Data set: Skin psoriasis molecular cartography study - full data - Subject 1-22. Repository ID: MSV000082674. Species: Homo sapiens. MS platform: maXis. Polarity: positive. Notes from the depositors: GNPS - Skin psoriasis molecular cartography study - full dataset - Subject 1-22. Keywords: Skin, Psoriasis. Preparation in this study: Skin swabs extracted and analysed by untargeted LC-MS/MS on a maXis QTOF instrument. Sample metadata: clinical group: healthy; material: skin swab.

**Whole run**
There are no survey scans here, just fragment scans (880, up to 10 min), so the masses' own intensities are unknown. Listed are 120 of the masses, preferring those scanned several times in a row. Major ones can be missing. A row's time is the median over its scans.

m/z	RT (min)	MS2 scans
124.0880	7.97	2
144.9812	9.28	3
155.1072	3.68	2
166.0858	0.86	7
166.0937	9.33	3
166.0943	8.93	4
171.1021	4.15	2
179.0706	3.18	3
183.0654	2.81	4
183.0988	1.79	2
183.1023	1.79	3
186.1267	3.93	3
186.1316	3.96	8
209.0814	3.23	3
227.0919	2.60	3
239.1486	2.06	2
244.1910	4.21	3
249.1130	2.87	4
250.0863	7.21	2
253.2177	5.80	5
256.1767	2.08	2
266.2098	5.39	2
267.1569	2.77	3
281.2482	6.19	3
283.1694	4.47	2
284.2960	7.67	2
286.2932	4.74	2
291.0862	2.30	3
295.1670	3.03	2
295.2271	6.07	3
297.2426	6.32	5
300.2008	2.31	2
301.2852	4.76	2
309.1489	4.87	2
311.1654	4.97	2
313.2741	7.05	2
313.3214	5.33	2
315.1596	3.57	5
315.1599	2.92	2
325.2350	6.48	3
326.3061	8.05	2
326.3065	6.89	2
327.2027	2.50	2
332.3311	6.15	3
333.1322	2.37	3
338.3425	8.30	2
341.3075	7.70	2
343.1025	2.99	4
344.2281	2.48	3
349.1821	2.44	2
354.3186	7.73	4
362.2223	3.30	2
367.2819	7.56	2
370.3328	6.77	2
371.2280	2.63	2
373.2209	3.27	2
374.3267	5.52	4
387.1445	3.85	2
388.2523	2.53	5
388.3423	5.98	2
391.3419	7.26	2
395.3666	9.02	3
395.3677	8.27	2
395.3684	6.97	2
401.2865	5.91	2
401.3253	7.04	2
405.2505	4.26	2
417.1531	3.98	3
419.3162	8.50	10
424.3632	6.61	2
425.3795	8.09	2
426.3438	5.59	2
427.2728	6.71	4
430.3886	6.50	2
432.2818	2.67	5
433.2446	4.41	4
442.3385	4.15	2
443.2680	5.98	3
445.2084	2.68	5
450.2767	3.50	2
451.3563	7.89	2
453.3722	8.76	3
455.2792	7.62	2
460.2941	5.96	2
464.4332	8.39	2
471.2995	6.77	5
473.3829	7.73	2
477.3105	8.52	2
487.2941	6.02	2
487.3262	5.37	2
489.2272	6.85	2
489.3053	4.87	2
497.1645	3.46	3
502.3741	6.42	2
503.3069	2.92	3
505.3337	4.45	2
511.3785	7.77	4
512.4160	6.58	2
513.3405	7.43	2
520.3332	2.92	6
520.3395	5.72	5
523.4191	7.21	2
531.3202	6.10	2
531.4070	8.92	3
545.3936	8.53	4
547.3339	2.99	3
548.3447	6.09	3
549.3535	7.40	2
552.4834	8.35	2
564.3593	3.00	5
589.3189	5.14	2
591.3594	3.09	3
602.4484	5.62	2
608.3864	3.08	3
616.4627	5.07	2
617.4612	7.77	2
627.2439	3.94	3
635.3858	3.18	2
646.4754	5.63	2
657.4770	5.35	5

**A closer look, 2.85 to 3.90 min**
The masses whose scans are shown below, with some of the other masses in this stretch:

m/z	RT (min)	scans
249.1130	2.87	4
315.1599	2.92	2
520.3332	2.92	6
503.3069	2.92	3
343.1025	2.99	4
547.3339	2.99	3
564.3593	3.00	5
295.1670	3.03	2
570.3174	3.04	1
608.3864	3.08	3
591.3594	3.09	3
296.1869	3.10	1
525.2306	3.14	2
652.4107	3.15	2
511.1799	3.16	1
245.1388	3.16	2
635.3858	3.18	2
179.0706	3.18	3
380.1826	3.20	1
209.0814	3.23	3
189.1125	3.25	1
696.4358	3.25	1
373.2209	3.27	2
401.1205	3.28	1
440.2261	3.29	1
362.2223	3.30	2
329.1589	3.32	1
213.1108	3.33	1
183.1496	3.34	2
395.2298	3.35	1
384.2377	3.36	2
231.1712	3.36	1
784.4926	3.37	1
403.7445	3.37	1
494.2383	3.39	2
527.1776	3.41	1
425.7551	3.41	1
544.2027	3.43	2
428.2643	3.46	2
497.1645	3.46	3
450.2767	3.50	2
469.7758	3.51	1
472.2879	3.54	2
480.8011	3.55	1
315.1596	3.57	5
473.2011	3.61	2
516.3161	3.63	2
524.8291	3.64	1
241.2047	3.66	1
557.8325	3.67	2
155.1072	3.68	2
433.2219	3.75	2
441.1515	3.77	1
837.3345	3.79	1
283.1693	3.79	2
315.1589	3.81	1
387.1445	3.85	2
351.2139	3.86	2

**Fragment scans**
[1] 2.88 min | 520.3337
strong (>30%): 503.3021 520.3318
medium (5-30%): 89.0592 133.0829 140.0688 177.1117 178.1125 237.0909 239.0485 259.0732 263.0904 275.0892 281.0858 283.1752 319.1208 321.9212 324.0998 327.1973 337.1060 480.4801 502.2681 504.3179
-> [M+NH4]+ of C22H46O12, probably undecaethylene glycol, OCCOCCOCCOCCOCCOCCOCCOCCOCCOCCOCCO.

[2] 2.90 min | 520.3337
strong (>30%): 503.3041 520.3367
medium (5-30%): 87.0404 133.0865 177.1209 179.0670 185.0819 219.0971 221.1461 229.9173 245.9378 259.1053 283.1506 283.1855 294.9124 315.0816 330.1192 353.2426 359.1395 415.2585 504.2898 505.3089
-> [M+NH4]+ of C22H46O12, probably undecaethylene glycol, OCCOCCOCCOCCOCCOCCOCCOCCOCCOCCOCCO. Class: Organooxygen compounds. This scan alone may not settle the call.
Peaks:
- 133.0865 C6H13O3+ (*CCOCCOCCO)
- 185.0819 C9H13O4+
- 415.2585 C21H37NO7+•
- 503.3041 C22H47O12+
- 520.3367 C22H50NO12+ (precursor)
Chance of each structure for C22H46O12 [M+NH4]+:
- undecaethylene glycol, OCCOCCOCCOCCOCCOCCOCCOCCOCCOCCOCCO: 0.70
- other: 0.30

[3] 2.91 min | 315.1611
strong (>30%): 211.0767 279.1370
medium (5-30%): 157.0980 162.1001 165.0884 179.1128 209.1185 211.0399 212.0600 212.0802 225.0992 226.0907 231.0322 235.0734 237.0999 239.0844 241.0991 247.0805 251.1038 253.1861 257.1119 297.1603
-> Ion formula C19H23O4+; adduct and structure open. This scan alone may not settle the call. Some main peaks are unassigned, so the spectrum may be mixed.

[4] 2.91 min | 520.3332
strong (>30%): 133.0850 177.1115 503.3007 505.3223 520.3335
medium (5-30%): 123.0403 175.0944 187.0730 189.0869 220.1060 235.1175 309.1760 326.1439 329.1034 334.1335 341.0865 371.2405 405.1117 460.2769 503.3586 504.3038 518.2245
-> Best ion formula, uncertain: C22H50NO12+.

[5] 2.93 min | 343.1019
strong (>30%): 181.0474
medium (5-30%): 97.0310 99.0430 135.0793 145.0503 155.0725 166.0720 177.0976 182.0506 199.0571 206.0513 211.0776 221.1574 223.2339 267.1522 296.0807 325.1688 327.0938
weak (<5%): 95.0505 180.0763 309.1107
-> Ion formula C15H19O9+; adduct and structure open. This scan alone may not settle the call. Some main peaks are unassigned, so the spectrum may be mixed.

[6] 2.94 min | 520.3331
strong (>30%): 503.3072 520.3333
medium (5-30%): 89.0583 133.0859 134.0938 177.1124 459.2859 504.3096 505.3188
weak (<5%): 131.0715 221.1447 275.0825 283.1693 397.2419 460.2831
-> [M+NH4]+ of C22H46O12, probably undecaethylene glycol, OCCOCCOCCOCCOCCOCCOCCOCCOCCOCCOCCO. This scan alone may not settle the call.
Peaks:
- 133.0859 C6H13O3+ (*CCOCCOCCO)
- 177.1124 C8H17O4+ (*CCOCCOCCOCCO)
- 283.1693 C19H23O2+
- 503.3072 C22H47O12+
- 520.3333 C22H50NO12+ (precursor)
Chance of each structure for C22H46O12 [M+NH4]+:
- undecaethylene glycol, OCCOCCOCCOCCOCCOCCOCCOCCOCCOCCOCCO: 0.78
- other: 0.22

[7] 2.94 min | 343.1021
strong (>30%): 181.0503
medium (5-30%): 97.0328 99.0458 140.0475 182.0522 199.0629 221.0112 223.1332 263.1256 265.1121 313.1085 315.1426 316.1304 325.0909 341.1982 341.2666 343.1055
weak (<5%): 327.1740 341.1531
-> Best ion formula, uncertain: C13H20NaO9+. This scan alone may not settle the call.
Peaks:
- 181.0503 C9H9O4+
- 325.0909 C13H18NaO8+

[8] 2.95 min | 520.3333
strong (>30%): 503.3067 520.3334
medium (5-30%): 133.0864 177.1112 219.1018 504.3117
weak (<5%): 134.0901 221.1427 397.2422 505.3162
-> [M+NH4]+ of C22H46O12, probably undecaethylene glycol, OCCOCCOCCOCCOCCOCCOCCOCCOCCOCCOCCO. This scan alone may not settle the call.
Peaks:
- 133.0864 C6H13O3+ (*CCOCCOCCO)
- 177.1112 C8H17O4+ (*CCOCCOCCOCCO)
- 219.1018 C13H15O3+
- 503.3067 C22H47O12+
- 520.3334 C22H50NO12+ (precursor)
Chance of each structure for C22H46O12 [M+NH4]+:
- undecaethylene glycol, OCCOCCOCCOCCOCCOCCOCCOCCOCCOCCOCCO: 0.71
- other: 0.29

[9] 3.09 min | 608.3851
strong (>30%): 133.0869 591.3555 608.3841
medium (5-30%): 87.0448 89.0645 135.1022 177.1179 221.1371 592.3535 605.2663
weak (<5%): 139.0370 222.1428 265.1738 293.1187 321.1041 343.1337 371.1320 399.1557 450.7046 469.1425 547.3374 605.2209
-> Ion formula C26H58NO14+; adduct and structure open.
Peaks:
- 87.0448 C4H7O2+
- 133.0869 C6H13O3+
- 135.1022 C6H15O3+
- 221.1371 C10H21O5+
- 293.1187 C19H17O3+
- 321.1041 C9H21O12+
- 591.3555 C26H55O14+
- 592.3535 C25H54NO14+
- 608.3841 C26H58NO14+ (precursor)

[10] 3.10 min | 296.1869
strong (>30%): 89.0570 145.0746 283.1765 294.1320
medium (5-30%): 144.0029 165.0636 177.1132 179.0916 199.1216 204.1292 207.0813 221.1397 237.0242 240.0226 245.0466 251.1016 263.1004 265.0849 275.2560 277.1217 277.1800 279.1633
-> Best ion formula, uncertain: C16H26NO4+. This scan alone may not settle the call. Some main peaks are unassigned, so the spectrum may be mixed.

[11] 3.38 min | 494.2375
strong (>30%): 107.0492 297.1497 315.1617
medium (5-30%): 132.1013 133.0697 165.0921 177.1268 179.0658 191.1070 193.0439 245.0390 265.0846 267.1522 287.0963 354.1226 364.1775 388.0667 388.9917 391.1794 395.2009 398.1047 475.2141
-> Ion formula C25H36NO9+; adduct and structure open.
Peaks:
- 107.0492 C7H7O+
- 165.0921 C10H13O2+
- 177.1268 C12H17O+
- 191.1070 C12H15O2+
- 265.0846 C17H13O3+
- 297.1497 C19H21O3+
- 315.1617 C22H21NO+•
- 364.1775 C19H26NO6+

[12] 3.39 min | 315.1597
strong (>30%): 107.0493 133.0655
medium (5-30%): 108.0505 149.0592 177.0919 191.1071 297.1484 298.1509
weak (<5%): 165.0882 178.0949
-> Ion formula C19H23O4+; adduct and structure open. Possibly formed in the source.
Peaks:
- 107.0493 C7H7O+
- 133.0655 C9H9O+
- 149.0592 C9H9O2+
- 177.0919 C11H13O2+
- 191.1071 C12H15O2+
- 297.1484 C19H21O3+

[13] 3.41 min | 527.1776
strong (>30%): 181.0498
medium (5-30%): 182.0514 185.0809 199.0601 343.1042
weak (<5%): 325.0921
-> Tentatively COc1cc(C(=O)OCC2OC(Oc3cc(OC)c(OC)c(OC)c3)C(O)C(O)C2O)cc(OC)c1O or a related isomer (C24H30O13, [M+H]+).
Peaks:
- 181.0498 C9H9O4+
- 185.0809 C9H13O4+
- 199.0601 C9H11O5+
- 325.0921 C15H17O8+
- 343.1042 C15H19O9+
Chance of each structure for C24H30O13 [M+H]+:
- COc1cc(C(=O)OCC2OC(Oc3cc(OC)c(OC)c(OC)c3)C(O)C(O)C2O)cc(OC)c1O: 0.12
- COc1cc(OC)c(OC2OC(COC(=O)c3cc(OC)c(O)c(OC)c3)C(O)C(O)C2O)c(OC)c1 (in silico): 0.04
- other: 0.84

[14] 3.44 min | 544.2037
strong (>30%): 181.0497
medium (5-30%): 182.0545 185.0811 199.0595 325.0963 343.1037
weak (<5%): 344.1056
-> Elutes with scan 13, and the two masses fit one molecule, C24H30O13, as [M+H]+ there and [M+NH4]+ here. Tentatively COc1cc(C(=O)OCC2OC(Oc3cc(OC)c(OC)c(OC)c3)C(O)C(O)C2O)cc(OC)c1O or a related isomer (C24H30O13, [M+NH4]+).
Peaks:
- 181.0497 C9H9O4+
- 185.0811 C9H13O4+
- 199.0595 C9H11O5+
- 343.1037 C15H19O9+
Chance of each structure for C24H30O13 [M+NH4]+:
- COc1cc(C(=O)OCC2OC(Oc3cc(OC)c(OC)c(OC)c3)C(O)C(O)C2O)cc(OC)c1O: 0.38
- other: 0.62

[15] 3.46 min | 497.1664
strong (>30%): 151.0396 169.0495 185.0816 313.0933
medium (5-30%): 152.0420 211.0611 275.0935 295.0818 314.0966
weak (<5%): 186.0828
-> Tentatively COc1cc(C(=O)OCC2OC(Oc3cc(OC)c(OC)c(OC)c3)C(O)C(O)C2O)ccc1O or a related isomer (C23H28O12, [M+H]+). Class: Tannins.
Peaks:
- 151.0396 C8H7O3+
- 169.0495 C8H9O4+
- 185.0816 C9H13O4+
- 211.0611 C10H11O5+
- 295.0818 C14H15O7+
- 313.0933 C14H17O8+

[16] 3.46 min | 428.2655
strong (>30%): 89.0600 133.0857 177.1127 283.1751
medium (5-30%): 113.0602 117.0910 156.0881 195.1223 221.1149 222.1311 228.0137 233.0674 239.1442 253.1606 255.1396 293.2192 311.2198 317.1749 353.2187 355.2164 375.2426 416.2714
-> Best ion formula, uncertain: C22H38NO7+. This scan alone may not settle the call.
Peaks:
- 89.0600 C4H9O2+
- 113.0602 C6H9O2+
- 117.0910 C6H13O2+
- 133.0857 C6H13O3+
- 177.1127 C8H17O4+
- 195.1223 C8H19O5+
- 233.0674 C12H11NO4+•
- 283.1751 C12H27O7+
- 311.2198 C18H31O4+
- 317.1749 C19H25O4+
- 353.2187 C19H31NO5+•
- 375.2426 C22H33NO4+•

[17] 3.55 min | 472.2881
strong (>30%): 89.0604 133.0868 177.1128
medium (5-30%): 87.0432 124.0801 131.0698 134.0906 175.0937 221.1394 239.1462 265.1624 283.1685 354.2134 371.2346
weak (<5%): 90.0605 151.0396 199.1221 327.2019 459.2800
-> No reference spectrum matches. No confident formula. Low-mass fragments fit 89.0604 C4H9O2+, 87.0432 C4H7O2+.

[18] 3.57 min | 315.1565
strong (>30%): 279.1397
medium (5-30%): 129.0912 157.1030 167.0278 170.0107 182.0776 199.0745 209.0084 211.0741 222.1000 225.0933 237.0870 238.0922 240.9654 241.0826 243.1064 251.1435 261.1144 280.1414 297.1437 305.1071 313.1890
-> Ion formula C19H23O4+; adduct and structure open. This scan alone may not settle the call. Some main peaks are unassigned, so the spectrum may be mixed.

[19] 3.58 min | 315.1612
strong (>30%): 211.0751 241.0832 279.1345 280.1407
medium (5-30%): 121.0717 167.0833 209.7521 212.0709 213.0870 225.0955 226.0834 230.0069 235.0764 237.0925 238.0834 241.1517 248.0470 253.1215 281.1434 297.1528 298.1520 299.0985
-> Ion formula C19H23O4+; adduct and structure open. This scan alone may not settle the call. Some main peaks are unassigned, so the spectrum may be mixed.

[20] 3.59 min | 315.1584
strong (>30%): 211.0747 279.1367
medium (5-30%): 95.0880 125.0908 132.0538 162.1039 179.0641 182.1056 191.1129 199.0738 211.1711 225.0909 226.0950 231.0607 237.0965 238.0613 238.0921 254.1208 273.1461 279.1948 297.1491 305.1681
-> Ion C19H23O4+, likely [M+H]+ of C19H22O4; structure open.
Peaks:
- 199.0738 C13H11O2+
- 211.0747 C14H11O2+
- 225.0909 C15H13O2+
- 273.1461 C17H21O3+
- 279.1367 C19H19O2+
- 297.1491 C19H21O3+

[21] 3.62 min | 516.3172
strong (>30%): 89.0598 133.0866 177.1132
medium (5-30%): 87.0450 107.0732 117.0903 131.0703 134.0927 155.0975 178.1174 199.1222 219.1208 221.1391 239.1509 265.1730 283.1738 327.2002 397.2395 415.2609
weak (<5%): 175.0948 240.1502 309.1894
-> Best ion formula, uncertain: C26H46NO9+. This scan alone may not settle the call.
Peaks:
- 87.0450 C4H7O2+
- 89.0598 C4H9O2+
- 117.0903 C6H13O2+
- 131.0703 C6H11O3+
- 133.0866 C6H13O3+
- 177.1132 C8H17O4+
- 219.1208 C10H19O5+
- 221.1391 C10H21O5+
- 283.1738 C12H27O7+
- 309.1894 C14H29O7+
- 327.2002 C14H31O8+
- 397.2395 C25H33O4+

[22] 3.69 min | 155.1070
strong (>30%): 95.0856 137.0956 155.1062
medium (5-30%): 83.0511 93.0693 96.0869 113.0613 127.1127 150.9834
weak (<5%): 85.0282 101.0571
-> Best ion formula, uncertain: C9H15O2+.
Peaks:
- 85.0282 C4H5O2+
- 93.0693 C7H9+
- 95.0856 C7H11+
- 127.1127 C8H15O+
- 137.0956 C9H13O+
- 155.1062 C9H15O2+ (precursor)

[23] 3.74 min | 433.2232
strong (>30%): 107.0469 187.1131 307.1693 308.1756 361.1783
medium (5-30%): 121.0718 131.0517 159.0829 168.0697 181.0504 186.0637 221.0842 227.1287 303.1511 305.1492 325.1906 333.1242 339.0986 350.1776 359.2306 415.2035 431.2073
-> Best ion formula, uncertain: C24H33O7+. This scan alone may not settle the call.

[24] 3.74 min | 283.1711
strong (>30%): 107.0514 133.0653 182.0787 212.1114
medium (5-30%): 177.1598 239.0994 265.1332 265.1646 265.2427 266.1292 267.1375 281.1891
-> Best ion formula, uncertain: C19H23O2+. This scan alone may not settle the call.

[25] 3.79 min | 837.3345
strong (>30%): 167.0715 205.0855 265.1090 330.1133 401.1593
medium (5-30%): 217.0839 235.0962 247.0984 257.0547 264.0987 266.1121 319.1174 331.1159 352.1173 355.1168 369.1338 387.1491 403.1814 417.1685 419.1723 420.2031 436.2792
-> Ion formula C44H53O16+; adduct and structure open.
Peaks:
- 205.0855 C12H13O3+
- 235.0962 C13H15O4+
- 319.1174 C17H19O6+
- 355.1168 C20H19O6+
- 369.1338 C21H21O6+
- 387.1491 C14H27O12+
- 401.1593 C22H25O7+
- 403.1814 C15H31O12+
- 417.1685 C26H25O5+

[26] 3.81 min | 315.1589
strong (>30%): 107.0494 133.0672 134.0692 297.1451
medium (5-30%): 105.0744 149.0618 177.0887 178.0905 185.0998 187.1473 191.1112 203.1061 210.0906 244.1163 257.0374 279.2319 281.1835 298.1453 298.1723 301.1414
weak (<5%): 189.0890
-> Ion formula C19H23O4+; adduct and structure open. This scan alone may not settle the call. Some main peaks are unassigned, so the spectrum may be mixed.

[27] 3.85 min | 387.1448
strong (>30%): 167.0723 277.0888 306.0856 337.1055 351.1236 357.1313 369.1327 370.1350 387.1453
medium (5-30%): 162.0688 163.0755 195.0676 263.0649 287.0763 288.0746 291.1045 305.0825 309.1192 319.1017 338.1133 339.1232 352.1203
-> Best ion formula, uncertain: C21H23O7+. This scan alone may not settle the call.

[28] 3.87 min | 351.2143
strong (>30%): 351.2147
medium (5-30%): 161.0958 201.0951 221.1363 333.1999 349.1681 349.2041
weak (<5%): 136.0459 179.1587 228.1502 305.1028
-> Best ion formula, uncertain: C20H31O5+. This scan alone may not settle the call.

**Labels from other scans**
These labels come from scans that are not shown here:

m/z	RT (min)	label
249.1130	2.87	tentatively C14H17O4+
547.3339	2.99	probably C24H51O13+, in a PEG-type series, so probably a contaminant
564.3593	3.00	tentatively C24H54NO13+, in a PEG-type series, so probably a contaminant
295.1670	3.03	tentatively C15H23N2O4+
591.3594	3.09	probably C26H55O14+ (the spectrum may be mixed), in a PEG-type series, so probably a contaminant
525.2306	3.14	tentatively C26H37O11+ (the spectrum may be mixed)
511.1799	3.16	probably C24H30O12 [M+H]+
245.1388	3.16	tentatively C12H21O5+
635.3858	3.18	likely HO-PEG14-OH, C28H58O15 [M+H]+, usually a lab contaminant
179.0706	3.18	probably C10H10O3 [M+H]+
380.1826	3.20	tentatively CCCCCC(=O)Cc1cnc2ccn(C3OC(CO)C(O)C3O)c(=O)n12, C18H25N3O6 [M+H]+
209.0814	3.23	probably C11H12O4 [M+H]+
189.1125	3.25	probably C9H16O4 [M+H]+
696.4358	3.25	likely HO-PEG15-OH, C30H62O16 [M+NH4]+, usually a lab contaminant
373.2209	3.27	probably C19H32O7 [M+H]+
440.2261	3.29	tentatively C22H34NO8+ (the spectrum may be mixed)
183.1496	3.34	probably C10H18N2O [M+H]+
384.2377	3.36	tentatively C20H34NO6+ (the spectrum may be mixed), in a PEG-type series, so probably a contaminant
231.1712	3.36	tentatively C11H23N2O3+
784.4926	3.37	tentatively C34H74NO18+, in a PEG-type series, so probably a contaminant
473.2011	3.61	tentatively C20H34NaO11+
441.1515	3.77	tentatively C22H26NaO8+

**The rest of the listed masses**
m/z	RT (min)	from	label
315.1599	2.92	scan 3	probably C19H23O4+ (the spectrum may be mixed)
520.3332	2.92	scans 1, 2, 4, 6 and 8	likely undecaethylene glycol, C22H46O12 [M+NH4]+, usually a lab contaminant
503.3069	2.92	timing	probably [M+H]+ of the molecule that gives 520.3332 (likely undecaethylene glycol), usually a lab contaminant
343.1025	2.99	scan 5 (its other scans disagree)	probably C15H19O9+ (the spectrum may be mixed)
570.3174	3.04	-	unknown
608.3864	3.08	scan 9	C26H58NO14+, in a PEG-type series, so probably a contaminant
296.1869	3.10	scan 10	tentatively C16H26NO4+ (the spectrum may be mixed)
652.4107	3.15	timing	probably [M+NH4]+ of the molecule that gives 635.3858 (likely HO-PEG14-OH), usually a lab contaminant
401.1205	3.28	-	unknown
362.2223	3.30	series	probably an ethoxylated polymer, in a series with steps of C2H4O
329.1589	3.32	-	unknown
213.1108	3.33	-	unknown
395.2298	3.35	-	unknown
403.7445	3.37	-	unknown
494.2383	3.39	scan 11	C25H36NO9+
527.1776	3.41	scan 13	tentatively COc1cc(C(=O)OCC2OC(Oc3cc(OC)c(OC)c(OC)c3)C(O)C(O)C2O)cc(OC)c1O or an isomer, C24H30O13 [M+H]+
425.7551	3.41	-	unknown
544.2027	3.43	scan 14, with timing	probably [M+NH4]+ of the molecule that gives 527.1776 (C24H30O13)
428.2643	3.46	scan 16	tentatively C22H38NO7+, in a PEG-type series, so probably a contaminant
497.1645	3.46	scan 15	tentatively COc1cc(C(=O)OCC2OC(Oc3cc(OC)c(OC)c(OC)c3)C(O)C(O)C2O)ccc1O or an isomer, C23H28O12 [M+H]+
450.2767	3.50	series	probably an ethoxylated polymer, in a series with steps of C2H4O
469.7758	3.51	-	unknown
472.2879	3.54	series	probably an ethoxylated polymer, in a series with steps of C2H4O
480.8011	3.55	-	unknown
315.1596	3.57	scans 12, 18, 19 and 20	probably C19H22O4 [M+H]+
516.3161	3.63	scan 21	tentatively C26H46NO9+, in a PEG-type series, so probably a contaminant
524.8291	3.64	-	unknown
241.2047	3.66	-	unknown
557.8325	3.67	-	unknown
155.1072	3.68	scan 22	tentatively C9H15O2+
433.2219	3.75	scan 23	tentatively C24H33O7+
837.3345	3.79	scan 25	C44H53O16+
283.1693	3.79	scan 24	tentatively C19H23O2+
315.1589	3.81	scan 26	probably C19H23O4+ (the spectrum may be mixed)
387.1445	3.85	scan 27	tentatively C21H23O7+
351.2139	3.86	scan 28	tentatively C20H31O5+

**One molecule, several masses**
- At 2.92 min, 2 masses probably come from one molecule, likely undecaethylene glycol (C22H46O12), usually a lab contaminant: 520.3332 [M+NH4]+ and 503.3069 [M+H]+.
- At 3.18 min, 2 masses probably come from one molecule, likely HO-PEG14-OH (C28H58O15), usually a lab contaminant: 635.3858 [M+H]+ and 652.4107 [M+NH4]+.
- At 3.41 min, 2 masses probably come from one molecule, tentatively COc1cc(C(=O)OCC2OC(Oc3cc(OC)c(OC)c(OC)c3)C(O)C(O)C2O)cc(OC)c1O or an isomer (C24H30O13): 527.1776 [M+H]+ and 544.2027 [M+NH4]+.